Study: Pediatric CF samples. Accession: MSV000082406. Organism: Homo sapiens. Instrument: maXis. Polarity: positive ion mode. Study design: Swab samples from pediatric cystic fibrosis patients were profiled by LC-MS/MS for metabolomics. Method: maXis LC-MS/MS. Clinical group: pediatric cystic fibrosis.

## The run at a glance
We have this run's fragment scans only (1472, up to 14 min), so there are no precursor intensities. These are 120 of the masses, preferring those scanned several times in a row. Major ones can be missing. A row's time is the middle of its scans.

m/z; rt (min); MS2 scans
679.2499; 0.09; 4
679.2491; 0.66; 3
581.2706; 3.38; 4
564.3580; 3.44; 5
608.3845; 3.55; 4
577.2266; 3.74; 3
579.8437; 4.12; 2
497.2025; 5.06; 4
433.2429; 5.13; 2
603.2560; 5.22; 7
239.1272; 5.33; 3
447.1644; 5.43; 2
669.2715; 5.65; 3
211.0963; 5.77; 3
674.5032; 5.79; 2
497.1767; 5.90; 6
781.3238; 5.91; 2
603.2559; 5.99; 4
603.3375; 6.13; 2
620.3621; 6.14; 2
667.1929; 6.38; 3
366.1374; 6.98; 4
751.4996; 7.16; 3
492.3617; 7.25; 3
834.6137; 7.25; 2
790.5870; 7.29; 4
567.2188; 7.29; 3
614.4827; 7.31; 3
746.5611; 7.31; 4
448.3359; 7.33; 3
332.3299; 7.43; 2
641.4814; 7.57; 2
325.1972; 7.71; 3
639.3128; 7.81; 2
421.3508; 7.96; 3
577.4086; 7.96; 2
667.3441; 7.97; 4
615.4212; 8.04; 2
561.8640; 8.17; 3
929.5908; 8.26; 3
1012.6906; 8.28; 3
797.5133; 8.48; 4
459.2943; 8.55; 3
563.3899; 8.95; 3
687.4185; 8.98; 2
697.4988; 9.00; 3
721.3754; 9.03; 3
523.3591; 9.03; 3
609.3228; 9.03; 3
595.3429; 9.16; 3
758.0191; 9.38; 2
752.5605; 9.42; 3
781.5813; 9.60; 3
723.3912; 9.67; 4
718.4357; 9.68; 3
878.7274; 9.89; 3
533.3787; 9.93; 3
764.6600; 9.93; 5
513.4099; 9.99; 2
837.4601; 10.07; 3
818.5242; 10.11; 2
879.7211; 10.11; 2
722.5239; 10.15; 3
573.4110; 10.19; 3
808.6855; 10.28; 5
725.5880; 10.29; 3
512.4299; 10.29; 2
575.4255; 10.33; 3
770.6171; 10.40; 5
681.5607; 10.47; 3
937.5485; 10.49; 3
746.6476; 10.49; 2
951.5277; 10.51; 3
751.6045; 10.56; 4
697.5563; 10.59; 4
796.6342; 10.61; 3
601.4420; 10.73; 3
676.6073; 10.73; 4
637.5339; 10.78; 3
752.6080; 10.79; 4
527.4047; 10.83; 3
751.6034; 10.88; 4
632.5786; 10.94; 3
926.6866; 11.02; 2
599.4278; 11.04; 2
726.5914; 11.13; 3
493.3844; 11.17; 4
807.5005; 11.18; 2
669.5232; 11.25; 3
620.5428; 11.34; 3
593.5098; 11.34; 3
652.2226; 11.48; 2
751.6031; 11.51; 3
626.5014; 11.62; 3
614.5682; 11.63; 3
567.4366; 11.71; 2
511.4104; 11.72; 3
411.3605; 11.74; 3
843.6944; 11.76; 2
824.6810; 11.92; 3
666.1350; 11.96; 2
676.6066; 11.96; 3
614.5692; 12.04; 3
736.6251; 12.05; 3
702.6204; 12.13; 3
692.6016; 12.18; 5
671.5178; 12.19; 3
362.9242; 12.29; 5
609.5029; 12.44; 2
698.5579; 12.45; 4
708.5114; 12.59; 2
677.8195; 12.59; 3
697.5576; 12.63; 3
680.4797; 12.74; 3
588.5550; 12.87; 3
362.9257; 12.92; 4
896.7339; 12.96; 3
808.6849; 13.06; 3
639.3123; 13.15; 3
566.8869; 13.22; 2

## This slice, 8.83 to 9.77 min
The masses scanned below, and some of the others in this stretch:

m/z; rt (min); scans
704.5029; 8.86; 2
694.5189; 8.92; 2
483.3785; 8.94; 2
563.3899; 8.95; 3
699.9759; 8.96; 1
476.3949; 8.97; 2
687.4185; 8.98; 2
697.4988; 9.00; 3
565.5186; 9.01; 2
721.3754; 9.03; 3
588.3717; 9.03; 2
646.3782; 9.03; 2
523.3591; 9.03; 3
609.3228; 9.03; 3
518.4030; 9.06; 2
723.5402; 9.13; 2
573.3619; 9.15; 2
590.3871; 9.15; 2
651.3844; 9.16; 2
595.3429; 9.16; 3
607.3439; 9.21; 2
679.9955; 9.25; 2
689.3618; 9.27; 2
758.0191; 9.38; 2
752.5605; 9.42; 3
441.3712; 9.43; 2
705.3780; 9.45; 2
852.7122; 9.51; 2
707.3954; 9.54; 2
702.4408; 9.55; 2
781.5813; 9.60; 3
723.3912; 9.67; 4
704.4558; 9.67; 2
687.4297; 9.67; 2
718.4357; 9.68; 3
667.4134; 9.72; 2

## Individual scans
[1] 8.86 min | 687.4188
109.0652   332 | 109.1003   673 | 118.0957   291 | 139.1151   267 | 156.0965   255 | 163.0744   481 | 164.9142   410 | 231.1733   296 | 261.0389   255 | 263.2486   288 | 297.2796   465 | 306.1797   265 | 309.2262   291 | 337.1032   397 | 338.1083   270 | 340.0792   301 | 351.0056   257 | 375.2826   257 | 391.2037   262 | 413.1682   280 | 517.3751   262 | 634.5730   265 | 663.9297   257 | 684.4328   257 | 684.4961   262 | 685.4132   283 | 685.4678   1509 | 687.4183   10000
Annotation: Small ions: 109.1003 C8H13+, 109.0652 C7H9O+.

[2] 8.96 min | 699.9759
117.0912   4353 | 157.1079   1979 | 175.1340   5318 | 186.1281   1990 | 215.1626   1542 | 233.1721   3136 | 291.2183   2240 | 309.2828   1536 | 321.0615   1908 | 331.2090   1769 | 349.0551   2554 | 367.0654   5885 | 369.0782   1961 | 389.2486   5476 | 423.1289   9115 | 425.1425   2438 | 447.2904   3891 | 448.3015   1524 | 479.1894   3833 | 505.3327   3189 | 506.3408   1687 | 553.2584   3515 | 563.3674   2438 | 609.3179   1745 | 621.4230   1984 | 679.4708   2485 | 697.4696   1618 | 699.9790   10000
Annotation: Small ions: 157.1079 C6H13N4O+, 117.0912 C6H13O2+.

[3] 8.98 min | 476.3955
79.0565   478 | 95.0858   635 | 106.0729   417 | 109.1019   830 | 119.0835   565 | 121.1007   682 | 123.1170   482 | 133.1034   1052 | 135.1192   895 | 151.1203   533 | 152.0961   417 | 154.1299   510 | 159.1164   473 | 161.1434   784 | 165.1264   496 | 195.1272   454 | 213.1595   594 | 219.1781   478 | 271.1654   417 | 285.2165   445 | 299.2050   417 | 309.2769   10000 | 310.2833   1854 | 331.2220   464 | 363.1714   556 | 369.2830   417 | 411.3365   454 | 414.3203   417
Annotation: Tentative composition C26H54NO6+. A better scan would help confirm this. Some main peaks are unassigned, so the spectrum may be mixed.

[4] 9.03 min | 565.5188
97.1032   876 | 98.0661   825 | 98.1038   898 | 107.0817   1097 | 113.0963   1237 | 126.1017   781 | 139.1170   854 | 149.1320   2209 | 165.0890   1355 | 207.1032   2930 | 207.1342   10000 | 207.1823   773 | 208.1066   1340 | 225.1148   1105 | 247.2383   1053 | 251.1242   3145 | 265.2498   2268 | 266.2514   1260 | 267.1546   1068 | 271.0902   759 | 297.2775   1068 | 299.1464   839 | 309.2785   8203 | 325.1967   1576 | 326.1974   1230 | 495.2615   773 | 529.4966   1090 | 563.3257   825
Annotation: Tentative composition C36H69O4+. A better scan would help confirm this. Some main peaks are unassigned, so the spectrum may be mixed.

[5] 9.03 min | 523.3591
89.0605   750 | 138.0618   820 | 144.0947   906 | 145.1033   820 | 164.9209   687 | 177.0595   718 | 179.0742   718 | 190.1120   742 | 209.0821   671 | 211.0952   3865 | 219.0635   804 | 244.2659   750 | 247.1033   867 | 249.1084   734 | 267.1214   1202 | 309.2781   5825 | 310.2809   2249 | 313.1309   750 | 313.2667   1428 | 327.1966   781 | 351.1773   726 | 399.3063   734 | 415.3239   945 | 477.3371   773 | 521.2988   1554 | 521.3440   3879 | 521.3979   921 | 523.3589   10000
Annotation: Ion formula C28H52NaO7+; adduct and structure open. A better scan would help confirm this.

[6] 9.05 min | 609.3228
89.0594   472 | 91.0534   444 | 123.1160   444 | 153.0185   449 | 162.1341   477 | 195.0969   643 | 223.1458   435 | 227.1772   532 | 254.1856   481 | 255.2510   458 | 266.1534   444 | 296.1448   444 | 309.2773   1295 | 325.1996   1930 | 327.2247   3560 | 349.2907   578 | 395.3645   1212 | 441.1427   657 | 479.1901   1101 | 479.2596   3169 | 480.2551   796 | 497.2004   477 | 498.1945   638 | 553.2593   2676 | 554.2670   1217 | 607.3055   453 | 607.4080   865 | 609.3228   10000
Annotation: Precursor loses C4H8 to 553.2593. Small ions: 123.1160 C9H15+, 91.0534 C7H7+, 89.0594 C4H9O2+.

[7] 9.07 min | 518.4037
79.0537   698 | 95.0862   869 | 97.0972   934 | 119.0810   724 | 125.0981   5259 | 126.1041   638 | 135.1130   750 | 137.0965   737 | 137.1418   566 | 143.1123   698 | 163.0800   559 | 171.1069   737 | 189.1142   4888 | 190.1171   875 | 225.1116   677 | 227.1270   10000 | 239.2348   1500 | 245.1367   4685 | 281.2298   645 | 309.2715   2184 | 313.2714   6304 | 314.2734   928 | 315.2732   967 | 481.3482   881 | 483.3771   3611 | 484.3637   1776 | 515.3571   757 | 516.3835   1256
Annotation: Tentative composition C28H56NO7+.
Peak assignments:
- m/z 484.3637 C27H50NO6+
- m/z 313.2714 C19H37O3+
- m/z 245.1367 C12H21O5+
- m/z 227.1270 C12H19O4+
- m/z 225.1116 C12H17O4+
- m/z 189.1142 C12H15NO+•
- m/z 137.0965 C9H13O+
- m/z 95.0862 C7H11+
- m/z 79.0537 C6H7+

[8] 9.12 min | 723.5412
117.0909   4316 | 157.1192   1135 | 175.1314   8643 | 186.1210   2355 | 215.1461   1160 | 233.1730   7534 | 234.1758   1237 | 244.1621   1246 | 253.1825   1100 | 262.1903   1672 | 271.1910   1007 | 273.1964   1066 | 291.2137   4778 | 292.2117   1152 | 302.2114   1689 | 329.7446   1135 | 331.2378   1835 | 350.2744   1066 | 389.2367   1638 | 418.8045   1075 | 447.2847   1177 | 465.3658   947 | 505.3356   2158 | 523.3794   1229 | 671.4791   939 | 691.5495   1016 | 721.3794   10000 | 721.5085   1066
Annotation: Small ions: 117.0909 C6H13O2+.

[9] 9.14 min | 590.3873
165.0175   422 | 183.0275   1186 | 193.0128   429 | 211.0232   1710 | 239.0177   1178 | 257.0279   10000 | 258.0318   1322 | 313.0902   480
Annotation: Tentative composition C30H56NO10+.
Peak assignments:
- m/z 313.0902 C14H17O8+
- m/z 257.0279 C10H9O8+
- m/z 239.0177 C10H7O7+
- m/z 211.0232 C9H7O6+
- m/z 193.0128 C9H5O5+
- m/z 183.0275 C8H7O5+
- m/z 165.0175 C8H5O4+

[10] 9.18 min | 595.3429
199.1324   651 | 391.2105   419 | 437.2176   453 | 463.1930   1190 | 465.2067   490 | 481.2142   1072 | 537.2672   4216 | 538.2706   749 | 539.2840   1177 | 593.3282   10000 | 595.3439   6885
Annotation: Tentative composition C30H52NaO10+.

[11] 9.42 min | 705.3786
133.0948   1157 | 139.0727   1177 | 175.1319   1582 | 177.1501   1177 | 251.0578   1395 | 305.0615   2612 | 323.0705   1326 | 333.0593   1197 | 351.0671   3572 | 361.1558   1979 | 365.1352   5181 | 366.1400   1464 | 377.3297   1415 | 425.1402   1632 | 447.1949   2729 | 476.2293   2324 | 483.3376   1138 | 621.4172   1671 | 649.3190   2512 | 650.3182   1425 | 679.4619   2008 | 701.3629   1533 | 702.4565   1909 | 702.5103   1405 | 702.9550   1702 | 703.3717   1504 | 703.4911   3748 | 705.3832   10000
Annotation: Tentative composition C36H58NaO12+. A better scan would help confirm this.

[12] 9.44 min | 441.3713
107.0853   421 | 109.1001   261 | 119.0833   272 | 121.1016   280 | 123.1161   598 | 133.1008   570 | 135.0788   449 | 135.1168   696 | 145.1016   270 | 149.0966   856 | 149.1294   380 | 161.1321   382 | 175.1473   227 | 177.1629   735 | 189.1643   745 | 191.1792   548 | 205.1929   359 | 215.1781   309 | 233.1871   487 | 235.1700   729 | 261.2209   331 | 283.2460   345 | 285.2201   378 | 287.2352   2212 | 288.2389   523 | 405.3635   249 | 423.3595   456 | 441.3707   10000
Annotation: Likely formula C30H48O2 ([M+H]+, ion C30H49O2+).
Chance of each structure for C30H48O2 [M+H]+:
- 21% 11-oxo-alpha-amyrin, CC1CCC2(C)CCC3(C)C(=CC(=O)C4C5(C)CCC(O)C(C)(C)C5CCC43C)C2C1C
- 3% Betulinaldehyde, C=C(C)C1CCC2(C=O)CCC3(C)C(CCC4C5(C)CCC(O)C(C)(C)C5CCC43C)C12
- 76% not listed
Peak assignments:
- m/z 441.3707 C30H49O2+ precursor
- m/z 423.3595 C30H47O+ loss of H2O
- m/z 287.2352 C20H31O+ loss of C10H18O
- m/z 285.2201 C20H29O+ loss of C10H20O
- m/z 261.2209 C18H29O+ loss of C12H20O
- m/z 215.1781 C16H23+
- m/z 191.1792 C14H23+
- m/z 177.1629 C13H21+
- m/z 175.1473 C13H19+
- m/z 161.1321 C12H17+
- m/z 149.0966 C10H13O+
- m/z 145.1016 C11H13+
- m/z 135.1168 C10H15+
- m/z 133.1008 C10H13+
- m/z 123.1161 C9H15+
- m/z 121.1016 C9H13+
- m/z 109.1001 C8H13+
- m/z 107.0853 C8H11+

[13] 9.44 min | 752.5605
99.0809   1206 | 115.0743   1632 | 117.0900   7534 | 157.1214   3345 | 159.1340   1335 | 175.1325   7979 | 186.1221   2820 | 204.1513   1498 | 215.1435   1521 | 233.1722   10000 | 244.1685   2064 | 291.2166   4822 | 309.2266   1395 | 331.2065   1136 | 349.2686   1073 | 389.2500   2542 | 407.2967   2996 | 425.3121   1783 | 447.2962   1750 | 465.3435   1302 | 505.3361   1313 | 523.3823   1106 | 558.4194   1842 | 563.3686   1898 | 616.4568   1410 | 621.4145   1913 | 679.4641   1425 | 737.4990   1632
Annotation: Tentative composition C43H79NO7P+. A better scan would help confirm this.

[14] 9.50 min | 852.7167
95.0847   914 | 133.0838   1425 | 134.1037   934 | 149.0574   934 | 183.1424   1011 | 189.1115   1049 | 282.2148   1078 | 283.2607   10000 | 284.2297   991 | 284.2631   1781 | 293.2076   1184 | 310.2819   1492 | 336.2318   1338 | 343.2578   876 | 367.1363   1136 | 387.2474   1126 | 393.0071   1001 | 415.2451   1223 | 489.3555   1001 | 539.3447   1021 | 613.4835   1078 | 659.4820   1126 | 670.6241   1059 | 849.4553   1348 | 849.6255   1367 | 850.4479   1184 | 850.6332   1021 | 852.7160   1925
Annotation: Small ions: 95.0847 C7H11+.

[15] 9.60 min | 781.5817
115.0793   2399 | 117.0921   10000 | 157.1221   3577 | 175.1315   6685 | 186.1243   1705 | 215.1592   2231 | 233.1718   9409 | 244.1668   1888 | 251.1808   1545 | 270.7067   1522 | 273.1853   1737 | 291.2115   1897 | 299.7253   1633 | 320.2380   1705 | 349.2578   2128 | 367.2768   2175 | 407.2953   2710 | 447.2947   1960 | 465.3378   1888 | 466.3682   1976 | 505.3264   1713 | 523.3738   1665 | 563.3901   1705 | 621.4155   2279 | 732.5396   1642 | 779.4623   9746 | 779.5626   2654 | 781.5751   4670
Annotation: Small ions: 157.1221 C9H17O2+.

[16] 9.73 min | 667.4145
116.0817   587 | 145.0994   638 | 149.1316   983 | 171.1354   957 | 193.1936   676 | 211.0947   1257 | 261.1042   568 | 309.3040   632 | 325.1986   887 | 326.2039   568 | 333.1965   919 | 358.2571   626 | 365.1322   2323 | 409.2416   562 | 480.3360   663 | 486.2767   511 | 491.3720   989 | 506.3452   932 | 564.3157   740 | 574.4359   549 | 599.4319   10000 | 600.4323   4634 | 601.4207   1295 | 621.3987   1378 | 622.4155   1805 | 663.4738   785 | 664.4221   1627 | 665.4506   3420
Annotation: Tentative composition C38H60NaO8+. A better scan would help confirm this.

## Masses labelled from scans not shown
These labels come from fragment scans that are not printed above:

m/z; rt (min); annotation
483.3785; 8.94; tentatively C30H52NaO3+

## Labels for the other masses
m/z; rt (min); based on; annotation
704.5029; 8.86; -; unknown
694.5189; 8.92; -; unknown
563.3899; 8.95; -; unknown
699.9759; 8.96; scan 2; unknown
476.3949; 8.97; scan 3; tentatively C26H54NO6+ (the spectrum may be mixed)
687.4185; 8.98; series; probably a PEG-type polymer or detergent, in a series with steps of C2H4O
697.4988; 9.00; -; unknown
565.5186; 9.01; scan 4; tentatively C36H69O4+ (the spectrum may be mixed)
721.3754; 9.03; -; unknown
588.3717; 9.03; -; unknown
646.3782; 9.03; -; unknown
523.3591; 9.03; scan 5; probably C28H52NaO7+
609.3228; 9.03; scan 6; unknown
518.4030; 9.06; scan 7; tentatively C28H56NO7+
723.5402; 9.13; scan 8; unknown
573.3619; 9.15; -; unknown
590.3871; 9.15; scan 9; tentatively C30H56NO10+
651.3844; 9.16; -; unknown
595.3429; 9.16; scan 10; tentatively C30H52NaO10+
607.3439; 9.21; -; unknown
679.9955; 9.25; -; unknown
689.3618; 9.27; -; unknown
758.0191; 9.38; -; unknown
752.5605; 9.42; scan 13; tentatively C43H79NO7P+
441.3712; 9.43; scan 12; probably C30H48O2 [M+H]+
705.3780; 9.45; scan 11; tentatively C36H58NaO12+
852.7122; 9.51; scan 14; unknown
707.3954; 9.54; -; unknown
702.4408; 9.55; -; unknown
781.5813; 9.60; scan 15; unknown
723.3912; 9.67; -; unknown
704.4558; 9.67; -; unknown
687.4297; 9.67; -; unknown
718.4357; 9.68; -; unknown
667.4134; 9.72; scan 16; tentatively C38H60NaO8+